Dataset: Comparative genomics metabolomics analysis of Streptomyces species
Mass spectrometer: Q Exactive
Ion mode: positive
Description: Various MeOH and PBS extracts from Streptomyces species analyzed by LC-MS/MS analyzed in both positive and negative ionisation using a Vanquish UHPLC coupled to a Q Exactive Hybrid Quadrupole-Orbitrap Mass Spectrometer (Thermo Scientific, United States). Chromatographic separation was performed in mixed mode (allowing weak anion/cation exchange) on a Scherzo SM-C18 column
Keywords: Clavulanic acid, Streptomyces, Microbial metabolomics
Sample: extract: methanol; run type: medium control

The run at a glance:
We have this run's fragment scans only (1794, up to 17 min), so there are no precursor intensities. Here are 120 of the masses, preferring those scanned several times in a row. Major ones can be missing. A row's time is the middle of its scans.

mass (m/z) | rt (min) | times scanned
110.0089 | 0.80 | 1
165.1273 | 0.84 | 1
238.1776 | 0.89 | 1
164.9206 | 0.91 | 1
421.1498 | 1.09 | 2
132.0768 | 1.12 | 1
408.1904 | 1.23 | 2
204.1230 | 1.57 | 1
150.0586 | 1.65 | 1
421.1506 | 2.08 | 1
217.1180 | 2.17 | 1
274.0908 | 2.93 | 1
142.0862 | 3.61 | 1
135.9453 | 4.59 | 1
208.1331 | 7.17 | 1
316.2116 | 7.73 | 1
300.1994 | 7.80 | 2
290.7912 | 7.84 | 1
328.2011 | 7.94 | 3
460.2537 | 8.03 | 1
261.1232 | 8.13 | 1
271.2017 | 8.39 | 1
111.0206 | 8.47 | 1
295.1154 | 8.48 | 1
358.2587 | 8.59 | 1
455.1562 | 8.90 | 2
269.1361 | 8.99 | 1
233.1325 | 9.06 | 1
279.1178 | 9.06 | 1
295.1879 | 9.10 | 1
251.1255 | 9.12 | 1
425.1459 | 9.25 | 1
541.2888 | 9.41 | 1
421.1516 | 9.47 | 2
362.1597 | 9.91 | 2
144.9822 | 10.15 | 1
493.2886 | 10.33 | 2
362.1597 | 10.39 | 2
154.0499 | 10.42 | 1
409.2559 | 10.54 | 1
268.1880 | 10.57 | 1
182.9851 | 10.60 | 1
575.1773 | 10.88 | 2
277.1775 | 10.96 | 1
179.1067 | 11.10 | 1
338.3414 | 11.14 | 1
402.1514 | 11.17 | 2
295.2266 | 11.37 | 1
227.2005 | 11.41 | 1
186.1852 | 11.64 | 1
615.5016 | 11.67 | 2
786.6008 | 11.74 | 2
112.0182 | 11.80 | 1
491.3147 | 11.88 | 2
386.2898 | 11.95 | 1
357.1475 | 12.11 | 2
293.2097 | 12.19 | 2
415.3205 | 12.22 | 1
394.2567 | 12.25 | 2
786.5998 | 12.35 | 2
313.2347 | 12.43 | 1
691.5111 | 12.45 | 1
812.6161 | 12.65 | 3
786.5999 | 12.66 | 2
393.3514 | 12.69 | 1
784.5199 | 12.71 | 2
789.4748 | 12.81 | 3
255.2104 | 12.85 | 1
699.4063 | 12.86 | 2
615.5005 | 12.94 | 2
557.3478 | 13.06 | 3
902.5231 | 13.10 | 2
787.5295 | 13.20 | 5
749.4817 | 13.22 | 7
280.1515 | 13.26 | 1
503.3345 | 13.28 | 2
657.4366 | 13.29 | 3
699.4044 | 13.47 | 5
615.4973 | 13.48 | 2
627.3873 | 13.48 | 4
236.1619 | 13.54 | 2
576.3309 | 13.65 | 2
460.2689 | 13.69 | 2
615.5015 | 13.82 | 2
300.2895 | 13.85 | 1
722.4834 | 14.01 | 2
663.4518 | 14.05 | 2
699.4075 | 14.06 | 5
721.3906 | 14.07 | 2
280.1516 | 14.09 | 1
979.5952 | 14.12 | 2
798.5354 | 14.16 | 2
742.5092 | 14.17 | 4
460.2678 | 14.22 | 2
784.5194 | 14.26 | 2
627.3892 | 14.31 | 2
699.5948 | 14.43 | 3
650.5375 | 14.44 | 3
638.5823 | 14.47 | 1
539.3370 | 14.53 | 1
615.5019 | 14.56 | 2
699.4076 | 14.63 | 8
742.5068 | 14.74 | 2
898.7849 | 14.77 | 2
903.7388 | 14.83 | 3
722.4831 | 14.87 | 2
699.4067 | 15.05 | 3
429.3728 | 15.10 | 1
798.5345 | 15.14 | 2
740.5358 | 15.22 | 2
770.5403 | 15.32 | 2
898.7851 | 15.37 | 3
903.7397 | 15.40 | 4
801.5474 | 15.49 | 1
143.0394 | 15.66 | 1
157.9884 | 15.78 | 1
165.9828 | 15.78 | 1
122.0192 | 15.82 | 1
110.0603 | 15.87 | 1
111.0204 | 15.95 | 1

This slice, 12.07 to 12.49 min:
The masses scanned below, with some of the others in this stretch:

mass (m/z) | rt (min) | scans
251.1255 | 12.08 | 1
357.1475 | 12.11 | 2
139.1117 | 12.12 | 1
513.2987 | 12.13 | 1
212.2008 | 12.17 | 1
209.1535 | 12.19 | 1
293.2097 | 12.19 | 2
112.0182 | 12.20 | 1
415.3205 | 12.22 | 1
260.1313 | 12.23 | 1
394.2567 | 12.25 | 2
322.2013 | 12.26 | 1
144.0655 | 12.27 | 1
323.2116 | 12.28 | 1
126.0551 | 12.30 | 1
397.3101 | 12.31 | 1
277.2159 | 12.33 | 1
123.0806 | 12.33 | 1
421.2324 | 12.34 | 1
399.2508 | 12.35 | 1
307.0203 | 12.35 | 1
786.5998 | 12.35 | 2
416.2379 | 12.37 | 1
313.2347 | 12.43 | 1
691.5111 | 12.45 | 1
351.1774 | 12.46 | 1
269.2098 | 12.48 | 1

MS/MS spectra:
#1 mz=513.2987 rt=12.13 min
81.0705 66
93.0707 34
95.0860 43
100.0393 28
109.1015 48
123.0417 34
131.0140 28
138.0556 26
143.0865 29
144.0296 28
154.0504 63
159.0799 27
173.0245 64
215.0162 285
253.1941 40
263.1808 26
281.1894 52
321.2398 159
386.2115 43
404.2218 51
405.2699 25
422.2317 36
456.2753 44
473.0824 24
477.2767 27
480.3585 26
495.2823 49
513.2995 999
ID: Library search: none. No confident formula. Fragments with one fitting formula: 154.0504 C7H8NO3+, 144.0296 C5H6NO4+, 138.0556 C7H8NO2+, 109.1015 C8H13+, 100.0393 C4H6NO2+, 95.0860 C7H11+, 81.0705 C6H9+.

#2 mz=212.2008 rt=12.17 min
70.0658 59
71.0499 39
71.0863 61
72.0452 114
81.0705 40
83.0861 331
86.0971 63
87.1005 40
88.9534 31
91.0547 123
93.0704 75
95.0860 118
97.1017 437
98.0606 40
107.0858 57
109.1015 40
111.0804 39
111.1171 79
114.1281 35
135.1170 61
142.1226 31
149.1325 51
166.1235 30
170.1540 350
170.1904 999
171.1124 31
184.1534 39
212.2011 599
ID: C13H26NO+; most likely C13H25NO as [M+H]+. No structure assigned. (p = 0.80).
Candidates for C13H25NO [M+H]+, with the chance of each: N-undec-10-enylacetamide, C=CCCCCCCCCCNC(C)=O 0.15 | other 0.85
Peak formulas, by exact mass: 70.0658 C4H8N+ | 71.0863 C5H11+ | 72.0452 C3H6NO+ | 81.0705 C6H9+ | 83.0861 C6H11+ | 86.0971 C5H12N+ | 91.0547 C7H7+ | 93.0704 C7H9+ | 95.0860 C7H11+ | 97.1017 C7H13+ | 107.0858 C8H11+ | 111.1171 C8H15+ | 135.1170 C10H15+ | 149.1325 C11H17+ | 170.1540 C10H20NO+ (C3H6 lost) | 170.1904 C11H24N+ (C2H2O lost) | 212.2011 C13H26NO+ (precursor)

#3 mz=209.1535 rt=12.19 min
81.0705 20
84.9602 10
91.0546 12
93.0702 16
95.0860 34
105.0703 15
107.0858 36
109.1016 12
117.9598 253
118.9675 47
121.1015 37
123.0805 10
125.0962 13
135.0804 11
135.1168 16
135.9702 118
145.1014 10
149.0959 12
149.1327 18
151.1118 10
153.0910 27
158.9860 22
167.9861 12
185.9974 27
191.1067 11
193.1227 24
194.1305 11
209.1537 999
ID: C13H21O2+; most likely C13H20O2 as [M+H]+. No structure assigned.

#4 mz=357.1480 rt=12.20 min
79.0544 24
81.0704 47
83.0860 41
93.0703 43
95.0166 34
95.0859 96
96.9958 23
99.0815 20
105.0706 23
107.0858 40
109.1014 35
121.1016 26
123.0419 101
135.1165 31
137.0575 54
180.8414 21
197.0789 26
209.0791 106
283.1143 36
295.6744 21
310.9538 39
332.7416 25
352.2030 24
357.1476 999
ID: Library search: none. No confident formula. Fragments with one fitting formula: 121.1016 C9H13+, 109.1014 C8H13+, 107.0858 C8H11+, 105.0706 C8H9+, 95.0859 C7H11+, 93.0703 C7H9+, 83.0860 C6H11+, 81.0704 C6H9+, 79.0544 C6H7+.

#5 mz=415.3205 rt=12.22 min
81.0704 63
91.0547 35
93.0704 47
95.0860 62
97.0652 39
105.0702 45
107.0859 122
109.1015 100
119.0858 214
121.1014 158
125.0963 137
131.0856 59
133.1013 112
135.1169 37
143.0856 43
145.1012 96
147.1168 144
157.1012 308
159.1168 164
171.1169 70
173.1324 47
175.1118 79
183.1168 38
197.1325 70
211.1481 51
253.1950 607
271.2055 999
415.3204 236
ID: Level 2: diosgenin | C27H42O3 | [M+H]+ | CC1CCC2(OC1)OC1CC3C4CC=C5CC(O)CCC5(C)C4CCC3(C)C1C2C A positional isomer or stereoisomer could give the same spectrum. (Lipids and lipid-like molecules > Prenol lipids).
Peak formulas, by exact mass: 81.0704 C6H9+ | 91.0547 C7H7+ | 93.0704 C7H9+ | 95.0860 C7H11+ | 105.0702 C8H9+ | 107.0859 C8H11+ | 109.1015 C8H13+ | 119.0858 C9H11+ | 121.1014 C9H13+ | 131.0856 C10H11+ | 133.1013 C10H13+ | 135.1169 C10H15+ | 143.0856 C11H11+ | 145.1012 C11H13+ | 147.1168 C11H15+ | 157.1012 C12H13+ | 159.1168 C12H15+ | 171.1169 C13H15+ | 173.1324 C13H17+ | 175.1118 C12H15O+ | 183.1168 C14H15+ | 197.1325 C15H17+ | 211.1481 C16H19+ | 253.1950 C19H25+ | 271.2055 C19H27O+ | 415.3204 C27H43O3+ (precursor)

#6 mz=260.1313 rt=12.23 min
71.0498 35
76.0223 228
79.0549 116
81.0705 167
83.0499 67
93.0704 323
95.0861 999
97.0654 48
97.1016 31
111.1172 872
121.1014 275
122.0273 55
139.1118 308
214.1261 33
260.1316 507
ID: Ion formula C12H22NO3S+; adduct and structure open. (p = 1.00). Class: Carboxylic acids and derivatives.
Peak formulas, by exact mass: 76.0223 C2H6NS+ | 79.0549 C6H7+ | 81.0705 C6H9+ | 83.0499 C5H7O+ | 93.0704 C7H9+ | 95.0861 C7H11+ | 97.0654 C6H9O+ | 111.1172 C8H15+ | 121.1014 C9H13+ | 122.0273 C3H8NO2S+ | 139.1118 C9H15O+ | 260.1316 C12H22NO3S+ (precursor)

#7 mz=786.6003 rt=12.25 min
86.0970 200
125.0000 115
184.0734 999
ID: [M+H]+ of PC 36:2, C44H84NO8P (rule-based lipid annotation). Only the total of carbons and double bonds is known.
Peak formulas, by exact mass: 86.0970 C5H12N+ | 125.0000 C2H6O4P+ | 184.0734 C5H15NO4P+

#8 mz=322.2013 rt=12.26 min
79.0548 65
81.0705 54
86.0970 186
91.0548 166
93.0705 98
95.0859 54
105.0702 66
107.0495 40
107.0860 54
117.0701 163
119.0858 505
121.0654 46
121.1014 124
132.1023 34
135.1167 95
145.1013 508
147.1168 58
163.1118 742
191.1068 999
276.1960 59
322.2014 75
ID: Likely CFA-L-isoleucine, CCC1C=C(C(=O)NC(C(=O)O)C(C)CC)C2CCC(=O)C2C1 or a close isomer (C18H27NO4, [M+H]+). (p = 0.71). Class: Carboxylic acids and derivatives.
Candidates for C18H27NO4 [M+H]+, with the chance of each: CFA-L-isoleucine, CCC1C=C(C(=O)NC(C(=O)O)C(C)CC)C2CCC(=O)C2C1 0.44 | other 0.56
Peak formulas, by exact mass: 79.0548 C6H7+ | 81.0705 C6H9+ | 86.0970 C5H12N+ | 91.0548 C7H7+ | 93.0705 C7H9+ | 95.0859 C7H11+ | 105.0702 C8H9+ | 107.0860 C8H11+ | 117.0701 C9H9+ | 119.0858 C9H11+ | 121.0654 C8H9O+ | 121.1014 C9H13+ | 135.1167 C10H15+ | 145.1013 C11H13+ | 147.1168 C11H15+ | 163.1118 C11H15O+ | 191.1068 C12H15O2+ | 276.1960 C17H26NO2+ (CH2O2 lost) | 322.2014 C18H28NO4+ (precursor)

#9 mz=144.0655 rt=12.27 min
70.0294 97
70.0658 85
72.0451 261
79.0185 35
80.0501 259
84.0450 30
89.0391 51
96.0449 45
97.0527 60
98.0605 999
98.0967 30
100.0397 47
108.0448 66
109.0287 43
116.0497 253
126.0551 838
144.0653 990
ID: Ion formula C6H10NO3+; adduct and structure open. (p = 0.98).
Peak formulas, by exact mass: 70.0294 C3H4NO+ (C3H6O2 lost) | 70.0658 C4H8N+ (C2H2O3 lost) | 72.0451 C3H6NO+ (C3H4O2 lost) | 80.0501 C5H6N+ (CH2O2 + H2O lost) | 96.0449 C5H6NO+ (CH4O2 lost) | 98.0605 C5H8NO+ (CH2O2 lost) | 100.0397 C4H6NO2+ (C2H4O lost) | 108.0448 C6H6NO+ (2 H2O lost) | 109.0287 C6H5O2+ (H2O + NH3 lost) | 126.0551 C6H8NO2+ (H2O lost) | 144.0653 C6H10NO3+ (precursor)

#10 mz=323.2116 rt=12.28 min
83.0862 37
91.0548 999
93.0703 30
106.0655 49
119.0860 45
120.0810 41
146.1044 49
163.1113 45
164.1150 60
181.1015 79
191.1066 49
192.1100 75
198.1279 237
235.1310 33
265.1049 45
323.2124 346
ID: C21H27N2O+; most likely C21H26N2O as [M+H]+. No structure assigned. (p = 0.96). Class: Benzene and substituted derivatives.
Candidates for C21H26N2O [M+H]+, with the chance of each: 3-Cyclohexyl-1,1-dibenzylurea, O=C(NC1CCCCC1)N(Cc1ccccc1)Cc1ccccc1 0.19 | other 0.81
Peak formulas, by exact mass: 91.0548 C7H7+ | 106.0655 C7H8N+ | 119.0860 C9H11+ | 120.0810 C8H10N+ | 163.1113 C11H15O+ | 181.1015 C14H13+ | 198.1279 C14H16N+ | 323.2124 C21H27N2O+ (precursor)

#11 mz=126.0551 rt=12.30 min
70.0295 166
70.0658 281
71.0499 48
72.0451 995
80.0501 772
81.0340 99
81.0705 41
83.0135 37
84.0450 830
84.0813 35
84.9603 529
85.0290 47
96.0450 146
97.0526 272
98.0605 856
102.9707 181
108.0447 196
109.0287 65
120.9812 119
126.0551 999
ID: Ion formula C6H8NO2+; adduct and structure open. (p = 0.96).
Peak formulas, by exact mass: 70.0295 C3H4NO+ (C3H4O lost) | 70.0658 C4H8N+ (C2O2 lost) | 71.0499 C4H7O+ (C2HNO lost) | 72.0451 C3H6NO+ (C3H2O lost) | 80.0501 C5H6N+ (CH2O2 lost) | 81.0340 C5H5O+ (CH3NO lost) | 84.0450 C4H6NO+ (C2H2O lost) | 85.0290 C4H5O2+ (C2H3N lost) | 96.0450 C5H6NO+ (CH2O lost) | 98.0605 C5H8NO+ (CO lost) | 108.0447 C6H6NO+ (H2O lost) | 109.0287 C6H5O2+ (NH3 lost) | 126.0551 C6H8NO2+ (precursor)

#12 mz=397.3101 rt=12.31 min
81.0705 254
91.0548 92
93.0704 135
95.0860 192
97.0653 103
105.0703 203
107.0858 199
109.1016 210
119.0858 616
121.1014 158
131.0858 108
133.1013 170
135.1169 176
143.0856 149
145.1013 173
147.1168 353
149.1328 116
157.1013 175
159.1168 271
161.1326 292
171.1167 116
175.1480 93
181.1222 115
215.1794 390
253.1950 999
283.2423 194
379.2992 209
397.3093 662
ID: Ion formula C27H41O2+; adduct and structure open. (p = 1.00).
Peak formulas, by exact mass: 81.0705 C6H9+ | 91.0548 C7H7+ | 93.0704 C7H9+ | 95.0860 C7H11+ | 97.0653 C6H9O+ | 105.0703 C8H9+ | 107.0858 C8H11+ | 109.1016 C8H13+ | 119.0858 C9H11+ | 121.1014 C9H13+ | 131.0858 C10H11+ | 133.1013 C10H13+ | 135.1169 C10H15+ | 143.0856 C11H11+ | 145.1013 C11H13+ | 147.1168 C11H15+ | 149.1328 C11H17+ | 157.1013 C12H13+ | 159.1168 C12H15+ | 161.1326 C12H17+ | 171.1167 C13H15+ | 175.1480 C13H19+ | 181.1222 C11H17O2+ | 215.1794 C16H23+ | 253.1950 C19H25+ | 283.2423 C21H31+ | 397.3093 C27H41O2+ (precursor)

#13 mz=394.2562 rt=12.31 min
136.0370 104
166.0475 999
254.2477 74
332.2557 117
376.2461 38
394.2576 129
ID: Tentative composition C20H37NNaO5+. Another ion of the same compound would help confirm this. (p = 0.78).
Peak formulas, by exact mass: 136.0370 C5H7NNaO2+ | 166.0475 C6H9NNaO3+ | 254.2477 C16H32NO+ | 332.2557 C19H35NNaO2+ (CH2O3 lost) | 394.2576 C20H37NNaO5+ (precursor)

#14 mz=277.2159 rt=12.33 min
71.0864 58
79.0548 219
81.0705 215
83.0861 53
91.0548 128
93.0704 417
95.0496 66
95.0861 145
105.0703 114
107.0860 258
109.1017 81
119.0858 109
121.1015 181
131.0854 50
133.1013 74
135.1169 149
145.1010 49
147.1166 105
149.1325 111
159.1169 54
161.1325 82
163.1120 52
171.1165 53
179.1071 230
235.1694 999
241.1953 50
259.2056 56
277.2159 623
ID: Ion formula C18H29O2+; adduct and structure open. May be an in-source fragment. (p = 1.00).
Peak formulas, by exact mass: 71.0864 C5H11+ | 79.0548 C6H7+ | 81.0705 C6H9+ | 83.0861 C6H11+ | 91.0548 C7H7+ | 93.0704 C7H9+ | 95.0496 C6H7O+ | 95.0861 C7H11+ | 105.0703 C8H9+ | 107.0860 C8H11+ | 109.1017 C8H13+ | 119.0858 C9H11+ | 121.1015 C9H13+ | 131.0854 C10H11+ | 133.1013 C10H13+ | 135.1169 C10H15+ | 145.1010 C11H13+ | 147.1166 C11H15+ | 149.1325 C11H17+ | 159.1169 C12H15+ | 161.1325 C12H17+ | 163.1120 C11H15O+ | 179.1071 C11H15O2+ (C7H14 lost) | 235.1694 C15H23O2+ (C3H6 lost) | 241.1953 C18H25+ (2 H2O lost) | 259.2056 C18H27O+ (H2O lost) | 277.2159 C18H29O2+ (precursor)

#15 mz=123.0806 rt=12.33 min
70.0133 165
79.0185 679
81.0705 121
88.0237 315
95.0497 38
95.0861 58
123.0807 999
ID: C8H11O+; most likely C8H10O as [M+H]+. No structure assigned. (p = 0.97).
Peak formulas, by exact mass: 79.0185 C5H3O+ (C3H8 lost) | 81.0705 C6H9+ (C2H2O lost) | 95.0497 C6H7O+ (C2H4 lost) | 95.0861 C7H11+ (CO lost) | 123.0807 C8H11O+ (precursor)

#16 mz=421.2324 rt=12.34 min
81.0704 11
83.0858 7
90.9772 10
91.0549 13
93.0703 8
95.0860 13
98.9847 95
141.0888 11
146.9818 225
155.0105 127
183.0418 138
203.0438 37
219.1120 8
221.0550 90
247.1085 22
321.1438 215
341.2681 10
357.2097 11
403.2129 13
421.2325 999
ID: Likely Tri(butoxyethyl)phosphate, CCCCOCCOP(=O)(OCCOCCCC)OCCOCCCC (C18H39O7P, [M+Na]+). (p = 0.84). Class: Organic phosphoric acids and derivatives.
Candidates for C18H39O7P [M+Na]+, with the chance of each: Tri(butoxyethyl)phosphate, CCCCOCCOP(=O)(OCCOCCCC)OCCOCCCC 0.84 | tris[2-(2-methylpropoxy)ethyl] phosphate, CC(C)COCCOP(=O)(OCCOCC(C)C)OCCOCC(C)C 0.03 | other 0.13
Peak formulas, by exact mass: 81.0704 C6H9+ | 91.0549 C7H7+ | 95.0860 C7H11+ | 141.0888 C6H14NaO2+ | 146.9818 C2H5NaO4P+ | 203.0438 C6H13NaO4P+ | 221.0550 C6H15NaO5P+ | 247.1085 C9H21NaO4P+ | 321.1438 C12H27NaO6P+ | 421.2325 C18H39NaO7P+ (precursor)

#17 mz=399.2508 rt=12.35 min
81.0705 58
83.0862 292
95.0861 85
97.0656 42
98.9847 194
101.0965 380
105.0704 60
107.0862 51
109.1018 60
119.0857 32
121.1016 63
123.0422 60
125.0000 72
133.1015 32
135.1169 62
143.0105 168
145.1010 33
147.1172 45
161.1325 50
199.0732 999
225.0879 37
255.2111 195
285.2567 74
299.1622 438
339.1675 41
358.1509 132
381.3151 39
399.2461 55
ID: Appears at about the same time as scan 16, and the two masses fit one molecule, C18H39O7P, as [M+Na]+ there and [M+H]+ here. Formula C18H39O7P, ion [M+H]+. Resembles Tri(butoxyethyl)phosphate (CCCCOCCOP(=O)(OCCOCCCC)OCCOCCCC) but not peak for peak; possibly an isomer. Class: Organic acids and derivatives / Organic phosphoric acids and derivatives.
Peak formulas, by exact mass: 83.0862 C6H11+ | 98.9847 H4O4P+ | 101.0965 C6H13O+ | 125.0000 C2H6O4P+ | 143.0105 C2H8O5P+ | 199.0732 C6H16O5P+ | 299.1622 C12H28O6P+

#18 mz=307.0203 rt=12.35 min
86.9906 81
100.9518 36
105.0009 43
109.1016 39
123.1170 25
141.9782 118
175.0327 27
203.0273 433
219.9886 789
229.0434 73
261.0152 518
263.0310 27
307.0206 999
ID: Tentatively O=C(O)C1CSC(c2csc(-c3ccccc3O)n2)=N1 (C13H10N2O3S2, [M+H]+). (p = 0.53). Class: Carboxylic acids and derivatives.
Candidates for C13H10N2O3S2 [M+H]+, with the chance of each: O=C(O)C1CSC(c2csc(-c3ccccc3O)n2)=N1 0.53 | C=COc1ccc2nc(C3=NC(C(=O)O)CS3)sc2c1 0.06 | O=C(O)C1CSC(C=Cc2nc3ccc(O)cc3s2)=N1 0.03 | other 0.38
Peak formulas, by exact mass: 86.9906 C3H3OS+ | 100.9518 C3HS2+ | 105.0009 C3H5O2S+ | 141.9782 C5H4NS2+ | 203.0273 C10H7N2OS+ | 219.9886 C10H6NOS2+ (C3H5NO2 lost) | 229.0434 C12H9N2OS+ (CH2O2S lost) | 261.0152 C12H9N2OS2+ (CH2O2 lost) | 307.0206 C13H11N2O3S2+ (precursor)

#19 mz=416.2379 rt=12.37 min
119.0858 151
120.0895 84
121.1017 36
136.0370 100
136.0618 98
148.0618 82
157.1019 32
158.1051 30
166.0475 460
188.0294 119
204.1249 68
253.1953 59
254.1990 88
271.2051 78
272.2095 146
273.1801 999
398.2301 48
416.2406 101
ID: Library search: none. No confident formula. Fragments with one fitting formula: 148.0618 C6H6N5+, 136.0618 C5H6N5+, 119.0858 C9H11+.

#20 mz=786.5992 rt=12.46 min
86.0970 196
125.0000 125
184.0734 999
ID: Fragments are those of a phosphatidylcholine. Mass fits PC 36:2, C44H84NO8P, as [M+H]+.
Peak formulas, by exact mass: 86.0970 C5H12N+ | 125.0000 C2H6O4P+ | 184.0734 C5H15NO4P+

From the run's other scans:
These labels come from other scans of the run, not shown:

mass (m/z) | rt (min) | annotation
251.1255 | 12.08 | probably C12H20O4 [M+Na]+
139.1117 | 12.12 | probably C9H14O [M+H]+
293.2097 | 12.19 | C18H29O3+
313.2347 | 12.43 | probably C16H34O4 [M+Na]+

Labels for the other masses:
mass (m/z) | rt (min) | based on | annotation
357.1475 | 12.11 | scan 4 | unknown
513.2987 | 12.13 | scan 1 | unknown
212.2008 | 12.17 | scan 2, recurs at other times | probably C13H25NO [M+H]+ (perhaps background, or a peak's tail)
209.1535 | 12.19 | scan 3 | probably C13H20O2 [M+H]+
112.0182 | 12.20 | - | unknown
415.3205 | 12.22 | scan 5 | putatively diosgenin, C27H42O3 [M+H]+
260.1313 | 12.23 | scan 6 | C12H22NO3S+
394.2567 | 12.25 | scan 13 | tentatively C20H37NNaO5+
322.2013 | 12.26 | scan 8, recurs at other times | likely CFA-L-isoleucine or an isomer, C18H27NO4 [M+H]+ (perhaps background, or a peak's tail)
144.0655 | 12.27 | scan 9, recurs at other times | C6H10NO3+ (perhaps background, or a peak's tail)
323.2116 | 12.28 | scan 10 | probably C21H26N2O [M+H]+
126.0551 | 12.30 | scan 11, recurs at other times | C6H8NO2+ (perhaps background, or a peak's tail)
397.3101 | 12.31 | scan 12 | C27H41O2+
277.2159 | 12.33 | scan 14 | C18H29O2+
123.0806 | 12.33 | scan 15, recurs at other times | probably C8H10O [M+H]+ (perhaps background, or a peak's tail)
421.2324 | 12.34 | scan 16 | likely Tri(butoxyethyl)phosphate, C18H39O7P [M+Na]+, usually a lab contaminant
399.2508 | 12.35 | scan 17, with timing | probably [M+H]+ of the molecule that gives 421.2324 (likely Tri(butoxyethyl)phosphate), usually a lab contaminant
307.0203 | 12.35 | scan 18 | tentatively O=C(O)C1CSC(c2csc(-c3ccccc3O)n2)=N1, C13H10N2O3S2 [M+H]+
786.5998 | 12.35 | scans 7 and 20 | PC 36:2, C44H84NO8P [M+H]+
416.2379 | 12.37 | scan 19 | unknown
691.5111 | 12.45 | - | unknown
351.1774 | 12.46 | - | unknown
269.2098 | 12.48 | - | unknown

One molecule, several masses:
- At 12.34 min, 2 masses probably come from one molecule, likely Tri(butoxyethyl)phosphate (C18H39O7P), usually a lab contaminant: 421.2324 [M+Na]+ and 399.2508 [M+H]+.